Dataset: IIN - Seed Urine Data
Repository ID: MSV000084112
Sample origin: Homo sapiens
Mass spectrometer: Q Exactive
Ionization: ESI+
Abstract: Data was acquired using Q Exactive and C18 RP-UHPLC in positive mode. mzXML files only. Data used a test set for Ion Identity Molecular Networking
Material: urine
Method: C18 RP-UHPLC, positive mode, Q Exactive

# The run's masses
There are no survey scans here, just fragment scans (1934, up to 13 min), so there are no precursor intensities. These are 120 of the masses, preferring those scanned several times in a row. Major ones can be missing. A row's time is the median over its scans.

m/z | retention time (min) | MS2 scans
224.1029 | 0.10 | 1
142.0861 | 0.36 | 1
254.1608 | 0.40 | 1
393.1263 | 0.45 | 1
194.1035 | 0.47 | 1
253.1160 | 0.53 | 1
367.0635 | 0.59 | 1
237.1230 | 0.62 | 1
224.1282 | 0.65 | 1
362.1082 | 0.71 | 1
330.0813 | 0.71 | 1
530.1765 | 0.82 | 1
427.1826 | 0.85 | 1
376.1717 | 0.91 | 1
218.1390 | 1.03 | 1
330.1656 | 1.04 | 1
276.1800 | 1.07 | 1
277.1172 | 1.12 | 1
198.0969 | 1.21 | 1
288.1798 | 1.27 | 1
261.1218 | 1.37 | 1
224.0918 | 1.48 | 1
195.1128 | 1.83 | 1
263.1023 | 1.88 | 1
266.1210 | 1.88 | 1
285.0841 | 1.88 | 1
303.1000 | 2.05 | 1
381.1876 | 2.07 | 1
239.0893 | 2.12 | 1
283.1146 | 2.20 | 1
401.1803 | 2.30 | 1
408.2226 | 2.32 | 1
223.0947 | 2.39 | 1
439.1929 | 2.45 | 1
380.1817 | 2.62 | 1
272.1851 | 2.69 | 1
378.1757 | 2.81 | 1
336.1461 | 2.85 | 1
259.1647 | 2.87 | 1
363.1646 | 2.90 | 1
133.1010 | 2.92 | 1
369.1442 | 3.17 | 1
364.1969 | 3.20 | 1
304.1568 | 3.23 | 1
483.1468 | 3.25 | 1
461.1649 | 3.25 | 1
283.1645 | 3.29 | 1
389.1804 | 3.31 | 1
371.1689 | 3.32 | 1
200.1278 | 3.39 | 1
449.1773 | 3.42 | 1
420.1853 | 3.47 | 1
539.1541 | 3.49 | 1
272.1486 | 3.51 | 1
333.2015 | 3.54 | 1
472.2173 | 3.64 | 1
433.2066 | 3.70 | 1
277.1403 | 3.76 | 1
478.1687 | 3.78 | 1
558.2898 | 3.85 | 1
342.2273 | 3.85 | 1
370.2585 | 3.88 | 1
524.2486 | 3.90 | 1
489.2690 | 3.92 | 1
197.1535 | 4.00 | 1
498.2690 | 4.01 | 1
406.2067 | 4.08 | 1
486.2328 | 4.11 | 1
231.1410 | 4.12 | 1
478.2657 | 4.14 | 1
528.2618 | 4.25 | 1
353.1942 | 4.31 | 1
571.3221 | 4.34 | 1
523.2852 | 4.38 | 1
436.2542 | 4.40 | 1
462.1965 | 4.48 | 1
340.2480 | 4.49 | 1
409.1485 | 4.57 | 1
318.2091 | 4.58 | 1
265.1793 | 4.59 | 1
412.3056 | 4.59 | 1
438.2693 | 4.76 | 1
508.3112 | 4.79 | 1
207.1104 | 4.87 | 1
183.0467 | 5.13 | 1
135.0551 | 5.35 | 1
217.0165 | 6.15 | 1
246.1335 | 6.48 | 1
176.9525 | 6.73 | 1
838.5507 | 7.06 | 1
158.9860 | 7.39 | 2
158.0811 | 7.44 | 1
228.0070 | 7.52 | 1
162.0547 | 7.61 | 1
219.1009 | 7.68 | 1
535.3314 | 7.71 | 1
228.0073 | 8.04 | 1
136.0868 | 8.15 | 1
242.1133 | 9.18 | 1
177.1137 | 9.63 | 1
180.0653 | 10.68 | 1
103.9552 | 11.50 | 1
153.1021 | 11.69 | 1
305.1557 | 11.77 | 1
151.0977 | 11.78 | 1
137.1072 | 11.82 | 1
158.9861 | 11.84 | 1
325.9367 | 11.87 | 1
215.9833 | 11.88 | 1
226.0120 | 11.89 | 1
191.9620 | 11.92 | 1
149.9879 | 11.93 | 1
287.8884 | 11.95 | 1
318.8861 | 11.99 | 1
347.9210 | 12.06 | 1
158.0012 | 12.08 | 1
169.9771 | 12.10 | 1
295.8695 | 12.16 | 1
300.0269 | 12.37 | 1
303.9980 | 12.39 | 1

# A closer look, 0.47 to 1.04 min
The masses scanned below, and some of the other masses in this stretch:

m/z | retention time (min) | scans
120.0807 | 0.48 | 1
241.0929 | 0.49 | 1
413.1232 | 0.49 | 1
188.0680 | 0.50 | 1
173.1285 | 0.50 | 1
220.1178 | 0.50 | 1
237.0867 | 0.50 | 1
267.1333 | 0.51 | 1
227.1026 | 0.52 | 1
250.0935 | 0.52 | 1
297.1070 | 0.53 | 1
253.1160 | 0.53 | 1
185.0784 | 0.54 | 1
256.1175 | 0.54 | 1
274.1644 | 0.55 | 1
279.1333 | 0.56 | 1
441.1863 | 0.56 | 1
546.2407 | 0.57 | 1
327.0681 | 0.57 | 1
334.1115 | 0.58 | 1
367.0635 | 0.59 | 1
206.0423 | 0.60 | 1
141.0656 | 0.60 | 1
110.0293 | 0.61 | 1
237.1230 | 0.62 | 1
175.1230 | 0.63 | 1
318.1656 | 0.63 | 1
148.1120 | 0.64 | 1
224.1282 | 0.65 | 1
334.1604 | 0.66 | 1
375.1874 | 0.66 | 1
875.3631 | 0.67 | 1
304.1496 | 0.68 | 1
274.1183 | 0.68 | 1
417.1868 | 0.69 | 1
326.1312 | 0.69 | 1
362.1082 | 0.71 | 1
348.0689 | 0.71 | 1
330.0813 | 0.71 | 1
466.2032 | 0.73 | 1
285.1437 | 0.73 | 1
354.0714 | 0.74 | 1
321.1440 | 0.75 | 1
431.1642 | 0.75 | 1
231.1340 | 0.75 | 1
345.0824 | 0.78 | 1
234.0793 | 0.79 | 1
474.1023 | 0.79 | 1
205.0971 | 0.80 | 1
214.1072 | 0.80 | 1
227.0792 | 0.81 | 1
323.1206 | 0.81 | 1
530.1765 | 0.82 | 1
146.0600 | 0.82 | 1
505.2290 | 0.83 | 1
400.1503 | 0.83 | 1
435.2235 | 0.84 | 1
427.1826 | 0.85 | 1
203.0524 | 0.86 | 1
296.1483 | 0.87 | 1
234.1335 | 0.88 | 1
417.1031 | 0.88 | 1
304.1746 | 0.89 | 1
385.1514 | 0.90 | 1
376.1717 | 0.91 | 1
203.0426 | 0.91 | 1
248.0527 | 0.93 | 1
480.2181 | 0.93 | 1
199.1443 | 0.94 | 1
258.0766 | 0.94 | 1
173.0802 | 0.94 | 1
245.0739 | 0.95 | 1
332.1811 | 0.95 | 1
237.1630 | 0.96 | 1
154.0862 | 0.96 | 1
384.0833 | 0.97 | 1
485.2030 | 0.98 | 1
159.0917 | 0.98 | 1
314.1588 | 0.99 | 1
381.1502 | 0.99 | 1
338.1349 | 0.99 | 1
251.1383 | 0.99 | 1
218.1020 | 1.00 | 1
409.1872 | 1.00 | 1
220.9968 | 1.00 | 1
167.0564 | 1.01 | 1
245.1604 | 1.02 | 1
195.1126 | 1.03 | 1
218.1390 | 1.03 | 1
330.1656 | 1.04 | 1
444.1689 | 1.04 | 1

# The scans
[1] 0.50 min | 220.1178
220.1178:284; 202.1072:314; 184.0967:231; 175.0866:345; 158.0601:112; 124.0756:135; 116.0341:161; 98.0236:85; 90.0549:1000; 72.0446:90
Likely pantothenic acid, CC(C)(CO)C(O)C(=O)NCCC(=O)O (C9H17NO5, [M+H]+).
Candidates for C9H17NO5 [M+H]+, with the chance of each: pantothenic acid, CC(C)(CO)C(O)C(=O)NCCC(=O)O (84%) | not listed (16%)
Peaks: 72.0446: C3H6NO+ | 90.0549: C3H8NO2+ | 98.0236: C4H4NO2+ | 116.0341: C4H6NO3+ (*C(=O)NCCC(=O)O) | 124.0756: C7H10NO+ | 184.0967: C9H14NO3+ | 202.1072: C9H16NO4+ | 220.1178: C9H18NO5+ (precursor)

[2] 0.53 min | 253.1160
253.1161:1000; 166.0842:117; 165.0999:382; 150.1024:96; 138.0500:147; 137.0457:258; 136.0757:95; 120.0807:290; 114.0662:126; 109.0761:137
Ion C10H18N2NaO4+, likely [M+Na]+ of C10H18N2O4; structure open.
Candidates for C10H18N2O4 [M+Na]+, with the chance of each: N,N'-Diacetyl-lysine, CC(=O)NCCCCC(NC(C)=O)C(=O)O (49%) | not listed (51%)
Peaks: 109.0761: C6H9N2+ | 120.0807: C8H10N+ | 136.0757: C8H10NO+ | 165.0999: C7H14N2NaO+ | 166.0842: C7H13NNaO2+ | 253.1161: C10H18N2NaO4+ (precursor)

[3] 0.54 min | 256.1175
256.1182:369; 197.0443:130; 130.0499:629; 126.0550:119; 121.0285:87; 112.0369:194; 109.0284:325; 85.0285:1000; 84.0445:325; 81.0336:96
[M+H]+ of C12H17NO5; best candidate, uncertain: 2-furoylcarnitine, C[N+](C)(C)CC(CC(=O)[O-])OC(=O)c1ccco1.
Candidates for C12H17NO5 [M+H]+, with the chance of each: 2-furoylcarnitine, C[N+](C)(C)CC(CC(=O)[O-])OC(=O)c1ccco1 (61%) | not listed (39%)
Peaks: 81.0336: C5H5O+ | 84.0445: C4H6NO+ | 85.0285: C4H5O2+ | 109.0284: C6H5O2+ | 121.0285: C7H5O2+ | 126.0550: C6H8NO2+ | 130.0499: C5H8NO3+ | 197.0443: C9H9O5+ | 256.1182: C12H18NO5+ (precursor)

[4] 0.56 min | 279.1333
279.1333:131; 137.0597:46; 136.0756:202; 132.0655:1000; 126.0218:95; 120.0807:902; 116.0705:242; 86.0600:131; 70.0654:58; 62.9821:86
Tentatively NC(Cc1ccccc1)C(=O)N1CC(O)CC1C(=O)O or a related isomer (C14H18N2O4, [M+H]+).
Peaks: 70.0654: C4H8N+ | 86.0600: C4H8NO+ | 116.0705: C5H10NO2+ | 120.0807: C8H10N+ | 132.0655: C5H10NO3+ | 136.0756: C8H10NO+ | 137.0597: C8H9O2+ | 279.1333: C14H19N2O4+ (precursor)

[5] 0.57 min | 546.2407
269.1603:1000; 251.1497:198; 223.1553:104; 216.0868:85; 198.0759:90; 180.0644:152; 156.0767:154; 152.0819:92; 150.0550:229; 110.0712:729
Low-mass fragments fit 156.0767 C6H10N3O2+, 152.0819 C7H10N3O+, 110.0712 C5H8N3+. Often a marker: 110.0712 (histidine immonium); isomers are possible. Tentative formulas, best first: C22H36N5O11+, score 0.34.

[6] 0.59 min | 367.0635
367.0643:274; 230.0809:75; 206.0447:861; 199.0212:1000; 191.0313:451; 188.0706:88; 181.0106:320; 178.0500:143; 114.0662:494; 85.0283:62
Ion C14H16NaO10+, likely [M+Na]+ of C14H16O10; structure open.
Peaks: 85.0283: C4H5O2+ | 181.0106: C6H6NaO5+ | 191.0313: C8H8NaO4+ | 199.0212: C6H8NaO6+ | 367.0643: C14H16NaO10+ (precursor)

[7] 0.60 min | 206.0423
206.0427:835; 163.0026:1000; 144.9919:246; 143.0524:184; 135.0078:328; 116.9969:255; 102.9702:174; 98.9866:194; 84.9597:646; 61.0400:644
Tentative composition C8H9NNaO4+. Another ion of the same compound would help confirm this. Much of the strong signal is not assigned to this ion.

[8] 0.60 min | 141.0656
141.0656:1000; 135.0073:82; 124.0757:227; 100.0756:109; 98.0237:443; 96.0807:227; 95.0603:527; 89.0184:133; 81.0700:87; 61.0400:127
Ion C6H9N2O2+, likely [M+H]+ of C6H8N2O2; structure open.
Peaks: 95.0603: C5H7N2+ | 98.0237: C4H4NO2+ | 141.0656: C6H9N2O2+ (precursor)

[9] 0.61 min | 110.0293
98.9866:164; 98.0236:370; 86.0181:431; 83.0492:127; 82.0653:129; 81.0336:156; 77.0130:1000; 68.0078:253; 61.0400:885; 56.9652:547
Unassigned.

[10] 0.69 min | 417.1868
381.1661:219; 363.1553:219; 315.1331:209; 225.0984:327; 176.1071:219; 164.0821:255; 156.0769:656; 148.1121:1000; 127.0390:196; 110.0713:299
Precursor loses 2 H2O to 381.1661, 3 H2O to 363.1553. Low-mass fragments fit 156.0769 C6H10N3O2+, 148.1121 C10H14N+, 127.0390 C6H7O3+, 110.0713 C5H8N3+. Often a marker: 110.0713 (histidine immonium); isomers are possible. Tentative formulas, best first: C19H25N6O5+, score 0.31.

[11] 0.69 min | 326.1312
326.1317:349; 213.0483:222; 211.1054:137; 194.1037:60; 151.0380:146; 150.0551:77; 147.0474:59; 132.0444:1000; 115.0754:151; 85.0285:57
Ion C12H21N3NaO6+, likely [M+Na]+ of C12H21N3O6; structure open. Another ion of the same compound would help confirm this.
Peaks: 85.0285: C4H5O2+ | 115.0754: C6H11O2+ | 132.0444: C8H6NO+ | 150.0551: C8H8NO2+ | 151.0380: C8H7O3+ | 211.1054: C8H16N2NaO3+ | 213.0483: C6H10N2NaO5+ | 326.1317: C12H21N3NaO6+ (precursor)

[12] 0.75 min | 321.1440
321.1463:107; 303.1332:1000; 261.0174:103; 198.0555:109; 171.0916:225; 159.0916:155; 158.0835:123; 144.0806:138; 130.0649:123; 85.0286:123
Tentative composition C16H21N2O5+. A better scan would help confirm this.
Peaks: 85.0286: C4H5O2+ | 130.0649: C9H8N+ | 144.0806: C10H10N+ | 158.0835: C10H10N2+• | 159.0916: C10H11N2+ | 171.0916: C11H11N2+ | 303.1332: C16H19N2O4+ | 321.1463: C16H21N2O5+ (precursor)

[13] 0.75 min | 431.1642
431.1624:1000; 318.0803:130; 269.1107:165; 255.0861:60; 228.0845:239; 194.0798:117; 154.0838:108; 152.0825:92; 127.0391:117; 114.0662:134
Precursor loses C6H10O5 to 269.1107, C8H13NO5 to 228.0845. Low-mass fragments fit 127.0391 C6H7O3+, 114.0662 C4H8N3O+.

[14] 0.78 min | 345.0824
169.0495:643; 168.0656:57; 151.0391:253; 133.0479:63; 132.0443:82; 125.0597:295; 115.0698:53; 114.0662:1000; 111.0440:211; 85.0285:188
Ion C14H17O10+, likely [M+H]+ of C14H16O10; structure open.
Candidates for C14H16O10 [M+H]+, with the chance of each: Vanillic acid glucuronide, COc1cc(C(=O)OC2OC(C(=O)O)C(O)C(O)C2O)ccc1O (8%) | Vanillic acid 4-O-glucuronide, COc1cc(C(=O)O)ccc1OC1OC(C(=O)O)C(O)C(O)C1O (3%) | not listed (89%)
Peaks: 85.0285: C4H5O2+ | 111.0440: C6H7O2+ | 125.0597: C7H9O2+ | 151.0391: C8H7O3+ | 169.0495: C8H9O4+

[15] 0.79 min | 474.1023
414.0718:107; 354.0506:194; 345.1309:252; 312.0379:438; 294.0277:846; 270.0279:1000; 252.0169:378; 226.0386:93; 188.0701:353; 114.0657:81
Low-mass fragments fit 114.0657 C4H8N3O+.

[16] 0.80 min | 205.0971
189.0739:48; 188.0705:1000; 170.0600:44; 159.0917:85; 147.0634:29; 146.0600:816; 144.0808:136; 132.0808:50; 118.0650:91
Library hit: Tryptophan; C11H12N2O2; [M+H]+; NC(Cc1c[nH]c2ccccc12)C(=O)O. The isomer O=C(O)CNCc1c[nH]c2ccccc12 fits about as well.
Peaks: 118.0650: C8H8N+ | 132.0808: C9H10N+ | 144.0808: C10H10N+ | 146.0600: C9H8NO+ | 159.0917: C10H11N2+ | 170.0600: C11H8NO+ | 188.0705: C11H10NO2+

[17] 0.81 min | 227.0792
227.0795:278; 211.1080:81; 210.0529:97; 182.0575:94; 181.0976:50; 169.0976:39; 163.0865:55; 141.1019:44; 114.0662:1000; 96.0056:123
Appears at about the same time as scan 16, and the two masses fit one molecule, C11H12N2O2, as [M+H]+ there and [M+Na]+ here. So this ion is probably C11H12N2NaO2+.

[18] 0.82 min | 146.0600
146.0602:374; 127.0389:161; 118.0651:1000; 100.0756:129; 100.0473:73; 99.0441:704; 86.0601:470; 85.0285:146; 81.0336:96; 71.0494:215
The ion is C9H8NO+. Possibly formed in the source.

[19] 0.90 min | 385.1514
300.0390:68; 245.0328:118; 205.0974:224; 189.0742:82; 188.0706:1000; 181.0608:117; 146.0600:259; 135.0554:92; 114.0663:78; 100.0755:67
Low-mass fragments fit 114.0663 C4H8N3O+, 100.0755 C5H10NO+.

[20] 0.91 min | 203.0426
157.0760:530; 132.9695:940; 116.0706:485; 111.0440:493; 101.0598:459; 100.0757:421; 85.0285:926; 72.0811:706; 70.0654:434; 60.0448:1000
Tentative composition C8H8N2NaO3+. Another ion of the same compound would help confirm this.

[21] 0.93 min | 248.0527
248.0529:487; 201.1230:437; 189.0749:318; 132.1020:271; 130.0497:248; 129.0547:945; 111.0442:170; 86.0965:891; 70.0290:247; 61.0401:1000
The ion is C10H11NNaO5+. Another ion of the same compound would help confirm this. Much of the strong signal is not assigned to this ion.

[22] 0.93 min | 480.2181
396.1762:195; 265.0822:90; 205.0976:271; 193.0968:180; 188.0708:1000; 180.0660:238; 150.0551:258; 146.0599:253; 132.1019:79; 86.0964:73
Low-mass fragments fit 132.1019 C6H14NO2+, 86.0964 C5H12N+.

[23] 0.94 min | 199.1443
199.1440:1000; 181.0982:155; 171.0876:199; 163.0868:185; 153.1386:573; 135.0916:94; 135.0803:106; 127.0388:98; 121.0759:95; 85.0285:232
Precursor loses CH2O2 to 153.1386. Low-mass fragments fit 153.1386 C9H17N2+, 85.0285 C4H5O2+.

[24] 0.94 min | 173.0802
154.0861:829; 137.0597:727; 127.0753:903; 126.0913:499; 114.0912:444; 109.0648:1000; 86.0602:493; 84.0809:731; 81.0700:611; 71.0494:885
Precursor loses 2 H2O to 137.0597, CH2O2 to 127.0753, CH2O2 + H2O to 109.0648. Low-mass fragments fit 127.0753 C7H11O2+, 109.0648 C7H9O+, 81.0700 C6H9+, 71.0494 C4H7O+.

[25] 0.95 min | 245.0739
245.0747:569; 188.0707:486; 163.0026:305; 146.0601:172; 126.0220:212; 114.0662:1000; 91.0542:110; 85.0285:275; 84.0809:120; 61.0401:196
The ion is C7H14N2NaO6+. Another ion of the same compound would help confirm this.

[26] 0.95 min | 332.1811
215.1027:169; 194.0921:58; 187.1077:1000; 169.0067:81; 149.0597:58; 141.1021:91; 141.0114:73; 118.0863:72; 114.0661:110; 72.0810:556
Tentatively Asp-Val-Val, CC(C)C(NC(=O)C(NC(=O)C(N)CC(=O)O)C(C)C)C(=O)O or a related isomer (C14H25N3O6, [M+H]+).
Candidates for C14H25N3O6 [M+H]+, with the chance of each: Asp-Val-Val, CC(C)C(NC(=O)C(NC(=O)C(N)CC(=O)O)C(C)C)C(=O)O (15%) | Val-Asp-Val, CC(C)C(N)C(=O)NC(CC(=O)O)C(=O)NC(C(=O)O)C(C)C (3%) | not listed (82%)
Peaks: 72.0810: C4H10N+ | 114.0661: C4H8N3O+ | 118.0863: C5H12NO2+ | 141.1021: C7H13N2O+ | 149.0597: C9H9O2+ | 187.1077: C8H15N2O3+ | 215.1027: C9H15N2O4+

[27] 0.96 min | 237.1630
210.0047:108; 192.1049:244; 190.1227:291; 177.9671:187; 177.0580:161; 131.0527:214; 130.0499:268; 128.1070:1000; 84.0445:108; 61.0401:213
Precursor loses C2H7N to 192.1049.

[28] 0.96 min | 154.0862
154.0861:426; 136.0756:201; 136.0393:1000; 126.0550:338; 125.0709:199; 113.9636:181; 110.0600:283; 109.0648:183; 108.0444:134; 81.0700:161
Tentative composition C8H12NO2+.
Peaks: 81.0700: C6H9+ | 108.0444: C6H6NO+ | 109.0648: C7H9O+ | 110.0600: C6H8NO+ | 126.0550: C6H8NO2+ | 136.0756: C8H10NO+ | 154.0861: C8H12NO2+ (precursor)

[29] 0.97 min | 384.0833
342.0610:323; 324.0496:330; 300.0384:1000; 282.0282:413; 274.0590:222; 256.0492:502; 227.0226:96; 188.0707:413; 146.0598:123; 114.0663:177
Low-mass fragments fit 114.0663 C4H8N3O+. Tentative formulas, best first: C10H20N5O7P2+, score 0.11.

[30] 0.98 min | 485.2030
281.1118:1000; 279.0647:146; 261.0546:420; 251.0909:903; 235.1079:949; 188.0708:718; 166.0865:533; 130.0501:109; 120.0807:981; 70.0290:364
Ion C24H29N4O7+, likely [M+H]+ of C24H28N4O7; structure open.
Candidates, with the chance of each: NC(Cc1ccccc1)C(=O)NCC(=O)NC(CC(=O)O)C(=O)NC(Cc1ccccc1)C(=O)O as [M+H]+ (in silico) (6%) | O=C(O)CC(NC(Cc1c[nH]c2ccccc12)C(=O)O)C(=O)NC(Cc1ccccc1)C(=O)O as [M+NH4]+ (in silico) (5%) | not listed (89%)
Peaks: 70.0290: C3H4NO+ | 120.0807: C8H10N+ | 130.0501: C5H8NO3+ | 166.0865: C9H12NO2+ | 188.0708: C11H10NO2+ | 235.1079: C12H15N2O3+ | 251.0909: C13H15O5+ | 261.0546: C17H9O3+ | 279.0647: C17H11O4+

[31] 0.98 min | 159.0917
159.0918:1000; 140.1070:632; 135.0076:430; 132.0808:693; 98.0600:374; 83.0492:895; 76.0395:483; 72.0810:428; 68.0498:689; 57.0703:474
Tentative composition C10H11N2+. Much of the strong signal is not assigned to this ion.

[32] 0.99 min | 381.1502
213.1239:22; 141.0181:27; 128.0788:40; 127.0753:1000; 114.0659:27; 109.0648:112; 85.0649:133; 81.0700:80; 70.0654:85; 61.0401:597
Tentative formulas, best first: C14H25N2O10+, score 0.78. Top candidate: [M+H]+ of C14H24N2O10. Assuming C14H25N2O10+: assigned ions: 127.0753 C7H11O2+, 109.0648 C7H9O+, 85.0649 C5H9O+, 81.0700 C6H9+, 70.0654 C4H8N+.

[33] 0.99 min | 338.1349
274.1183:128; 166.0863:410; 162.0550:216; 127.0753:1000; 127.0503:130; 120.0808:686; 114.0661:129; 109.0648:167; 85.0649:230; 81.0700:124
Tentatively Asp-Gly-Phe, NC(CC(=O)O)C(=O)NCC(=O)NC(Cc1ccccc1)C(=O)O or a related isomer (C15H19N3O6, [M+H]+).
Candidates for C15H19N3O6 [M+H]+, with the chance of each: Asp-Gly-Phe, NC(CC(=O)O)C(=O)NCC(=O)NC(Cc1ccccc1)C(=O)O (22%) | not listed (78%)
Peaks: 81.0700: C6H9+ | 85.0649: C5H9O+ | 109.0648: C7H9O+ | 114.0661: C4H8N3O+ | 120.0808: C8H10N+ | 127.0503: C5H7N2O2+ | 127.0753: C7H11O2+ | 162.0550: C9H8NO2+ | 166.0863: C9H12NO2+ | 274.1183: C14H16N3O3+

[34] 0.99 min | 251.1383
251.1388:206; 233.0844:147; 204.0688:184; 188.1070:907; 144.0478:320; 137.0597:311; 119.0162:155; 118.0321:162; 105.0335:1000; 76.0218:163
Likely 2-amino-6-(phenylformamido)hexanoic acid, NC(CCCCNC(=O)c1ccccc1)C(=O)O (C13H18N2O3, [M+H]+). Class: Carboxylic acids and derivatives.
Candidates for C13H18N2O3 [M+H]+, with the chance of each: 2-amino-6-(phenylformamido)hexanoic acid, NC(CCCCNC(=O)c1ccccc1)C(=O)O (72%) | 6-amino-2-benzamidohexanoic acid, NCCCCC(NC(=O)c1ccccc1)C(=O)O (5%) | not listed (23%)
Peaks: 105.0335: C7H5O+ benzoyl | 137.0597: C8H9O2+ | 188.1070: C12H14NO+ | 251.1388: C13H19N2O3+ (precursor)

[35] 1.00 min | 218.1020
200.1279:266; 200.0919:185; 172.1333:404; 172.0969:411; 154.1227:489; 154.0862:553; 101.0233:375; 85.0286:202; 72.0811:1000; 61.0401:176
[M+H]+ of C9H15NO5; best candidate, uncertain: 2-(3-carboxypropanoylamino)-3-methylbutanoic acid, CC(C)C(NC(=O)CCC(=O)O)C(=O)O. Class: Carboxylic acids and derivatives.
Candidates for C9H15NO5 [M+H]+, with the chance of each: 2-(3-carboxypropanoylamino)-3-methylbutanoic acid, CC(C)C(NC(=O)CCC(=O)O)C(=O)O (68%) | N-(3-carboxypropanoyl)-norvaline, CCCC(NC(=O)CCC(=O)O)C(=O)O (4%) | not listed (28%)
Peaks: 72.0811: C4H10N+ | 85.0286: C4H5O2+ | 101.0233: C4H5O3+ | 154.0862: C8H12NO2+ | 172.0969: C8H14NO3+ | 200.0919: C9H14NO4+

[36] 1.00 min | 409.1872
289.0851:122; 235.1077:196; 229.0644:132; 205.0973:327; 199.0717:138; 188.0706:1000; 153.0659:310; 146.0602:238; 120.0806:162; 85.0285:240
Ion C22H25N4O4+, likely [M+H]+ of C22H24N4O4; structure open.
Peaks: 85.0285: C4H5O2+ | 120.0806: C8H10N+ | 146.0602: C9H8NO+ | 153.0659: C7H9N2O2+ | 188.0706: C11H10NO2+ | 199.0717: C8H11N2O4+ | 205.0973: C11H13N2O2+ | 229.0644: C17H9O+ | 235.1077: C12H15N2O3+ | 289.0851: C19H13O3+

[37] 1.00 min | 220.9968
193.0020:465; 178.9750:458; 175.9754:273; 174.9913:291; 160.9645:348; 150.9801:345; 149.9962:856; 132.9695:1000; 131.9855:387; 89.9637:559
Reads as inorganic or metal-containing ion.

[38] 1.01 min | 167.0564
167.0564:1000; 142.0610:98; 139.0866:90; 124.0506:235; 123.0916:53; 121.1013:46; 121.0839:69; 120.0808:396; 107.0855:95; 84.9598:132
Ion C6H7N4O2+, likely [M+H]+ of C6H6N4O2; structure open.

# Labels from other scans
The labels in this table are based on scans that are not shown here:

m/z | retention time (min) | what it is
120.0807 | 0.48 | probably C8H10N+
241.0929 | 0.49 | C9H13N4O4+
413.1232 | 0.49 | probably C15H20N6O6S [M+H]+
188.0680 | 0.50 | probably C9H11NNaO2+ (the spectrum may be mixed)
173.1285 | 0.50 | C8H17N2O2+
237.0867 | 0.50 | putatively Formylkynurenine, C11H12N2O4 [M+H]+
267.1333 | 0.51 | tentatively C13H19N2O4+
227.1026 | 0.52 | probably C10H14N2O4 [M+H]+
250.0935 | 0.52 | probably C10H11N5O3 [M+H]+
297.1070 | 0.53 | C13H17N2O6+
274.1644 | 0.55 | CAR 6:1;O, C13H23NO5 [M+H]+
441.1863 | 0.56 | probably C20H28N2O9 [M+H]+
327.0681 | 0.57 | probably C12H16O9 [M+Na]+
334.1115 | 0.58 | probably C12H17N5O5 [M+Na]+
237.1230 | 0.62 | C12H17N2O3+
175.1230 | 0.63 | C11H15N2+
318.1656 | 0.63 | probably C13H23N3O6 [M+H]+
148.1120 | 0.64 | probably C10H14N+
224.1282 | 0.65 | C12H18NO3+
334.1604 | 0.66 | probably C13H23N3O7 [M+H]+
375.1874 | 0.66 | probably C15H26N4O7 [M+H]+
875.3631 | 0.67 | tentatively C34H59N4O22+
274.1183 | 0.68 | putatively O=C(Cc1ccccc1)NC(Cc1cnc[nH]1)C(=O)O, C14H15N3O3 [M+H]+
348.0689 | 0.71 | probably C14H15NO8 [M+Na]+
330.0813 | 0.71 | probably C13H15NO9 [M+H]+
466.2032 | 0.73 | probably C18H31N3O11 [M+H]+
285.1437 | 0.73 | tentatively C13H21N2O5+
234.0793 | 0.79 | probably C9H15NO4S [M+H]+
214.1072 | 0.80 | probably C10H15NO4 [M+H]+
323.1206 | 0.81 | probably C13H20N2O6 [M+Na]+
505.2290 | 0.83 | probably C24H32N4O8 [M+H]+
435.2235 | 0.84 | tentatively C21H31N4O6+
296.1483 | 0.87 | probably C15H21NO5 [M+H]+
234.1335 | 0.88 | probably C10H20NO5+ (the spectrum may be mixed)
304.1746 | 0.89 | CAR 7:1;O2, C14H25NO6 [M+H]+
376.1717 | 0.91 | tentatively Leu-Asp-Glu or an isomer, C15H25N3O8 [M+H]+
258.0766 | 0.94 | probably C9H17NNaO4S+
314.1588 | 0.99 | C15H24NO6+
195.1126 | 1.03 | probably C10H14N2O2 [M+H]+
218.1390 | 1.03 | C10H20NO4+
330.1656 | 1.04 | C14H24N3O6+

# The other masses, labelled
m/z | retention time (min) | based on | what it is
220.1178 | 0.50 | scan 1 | likely pantothenic acid, C9H17NO5 [M+H]+
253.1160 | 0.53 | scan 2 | probably C10H18N2O4 [M+Na]+
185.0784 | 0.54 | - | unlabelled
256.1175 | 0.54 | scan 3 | tentatively 2-furoylcarnitine, C12H17NO5 [M+H]+
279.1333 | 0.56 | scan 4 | tentatively NC(Cc1ccccc1)C(=O)N1CC(O)CC1C(=O)O or an isomer, C14H18N2O4 [M+H]+
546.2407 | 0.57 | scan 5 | unlabelled
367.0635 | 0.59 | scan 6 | probably C14H16O10 [M+Na]+
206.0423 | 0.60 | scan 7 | tentatively C8H9NNaO4+ (the spectrum may be mixed)
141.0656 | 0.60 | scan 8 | probably C6H8N2O2 [M+H]+
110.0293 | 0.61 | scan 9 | unlabelled
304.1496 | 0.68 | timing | probably [M+H]+ of the molecule that gives 326.1312 (C12H21N3O6)
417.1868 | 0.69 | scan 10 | unlabelled
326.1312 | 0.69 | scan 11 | probably C12H21N3O6 [M+Na]+
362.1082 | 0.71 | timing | probably [M+NH4]+ of the molecule that gives 345.0824 (C14H16O10)
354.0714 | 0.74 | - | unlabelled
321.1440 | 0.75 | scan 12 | tentatively C16H21N2O5+
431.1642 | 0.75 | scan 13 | unlabelled
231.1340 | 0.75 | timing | probably [M+NH4]+ of the molecule that gives 214.1072 (C10H15NO4)
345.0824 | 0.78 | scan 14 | probably C14H16O10 [M+H]+
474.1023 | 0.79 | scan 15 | unlabelled
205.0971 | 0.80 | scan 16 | putatively Tryptophan or an isomer, C11H12N2O2 [M+H]+
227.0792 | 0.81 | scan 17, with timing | probably [M+Na]+ of the molecule that gives 205.0971 (putatively Tryptophan or an isomer)
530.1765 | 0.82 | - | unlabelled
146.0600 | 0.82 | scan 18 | probably C9H8NO+
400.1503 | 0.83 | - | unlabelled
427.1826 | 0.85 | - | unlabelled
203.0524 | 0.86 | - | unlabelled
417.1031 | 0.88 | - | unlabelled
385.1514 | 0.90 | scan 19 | unlabelled
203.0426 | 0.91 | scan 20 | tentatively C8H8N2NaO3+
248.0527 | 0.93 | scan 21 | probably C10H11NNaO5+ (the spectrum may be mixed)
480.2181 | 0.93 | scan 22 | unlabelled
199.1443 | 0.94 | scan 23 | unlabelled
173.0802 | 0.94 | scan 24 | unlabelled
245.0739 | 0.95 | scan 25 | probably C7H14N2NaO6+
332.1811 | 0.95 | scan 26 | tentatively Asp-Val-Val or an isomer, C14H25N3O6 [M+H]+
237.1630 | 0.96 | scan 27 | unlabelled
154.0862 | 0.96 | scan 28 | tentatively C8H12NO2+
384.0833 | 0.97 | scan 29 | unlabelled
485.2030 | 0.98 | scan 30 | probably C24H28N4O7 [M+H]+
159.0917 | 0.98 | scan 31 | tentatively C10H11N2+ (the spectrum may be mixed)
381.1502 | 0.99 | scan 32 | unlabelled
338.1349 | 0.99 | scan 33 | tentatively Asp-Gly-Phe or an isomer, C15H19N3O6 [M+H]+
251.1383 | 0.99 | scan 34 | likely 2-amino-6-(phenylformamido)hexanoic acid, C13H18N2O3 [M+H]+
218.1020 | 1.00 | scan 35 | tentatively 2-(3-carboxypropanoylamino)-3-methylbutanoic acid, C9H15NO5 [M+H]+
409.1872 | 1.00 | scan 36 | probably C22H24N4O4 [M+H]+
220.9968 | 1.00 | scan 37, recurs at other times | probably an inorganic or metal-containing ion (perhaps background, or a peak's tail)
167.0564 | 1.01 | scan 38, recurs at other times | probably C6H6N4O2 [M+H]+ (perhaps background, or a peak's tail)
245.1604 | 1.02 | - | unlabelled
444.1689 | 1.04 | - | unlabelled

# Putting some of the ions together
- At 0.69 min, 2 masses probably come from one molecule, C12H21N3O6: 326.1312 [M+Na]+ and 304.1496 [M+H]+.
- At 0.78 min, 2 masses probably come from one molecule, C14H16O10: 345.0824 [M+H]+ and 362.1082 [M+NH4]+.
- At 0.80 min, 2 masses probably come from one molecule, putatively Tryptophan or an isomer (C11H12N2O2): 205.0971 [M+H]+ and 227.0792 [M+Na]+.
- At 0.80 min, 2 masses probably come from one molecule, C10H15NO4: 214.1072 [M+H]+ and 231.1340 [M+NH4]+.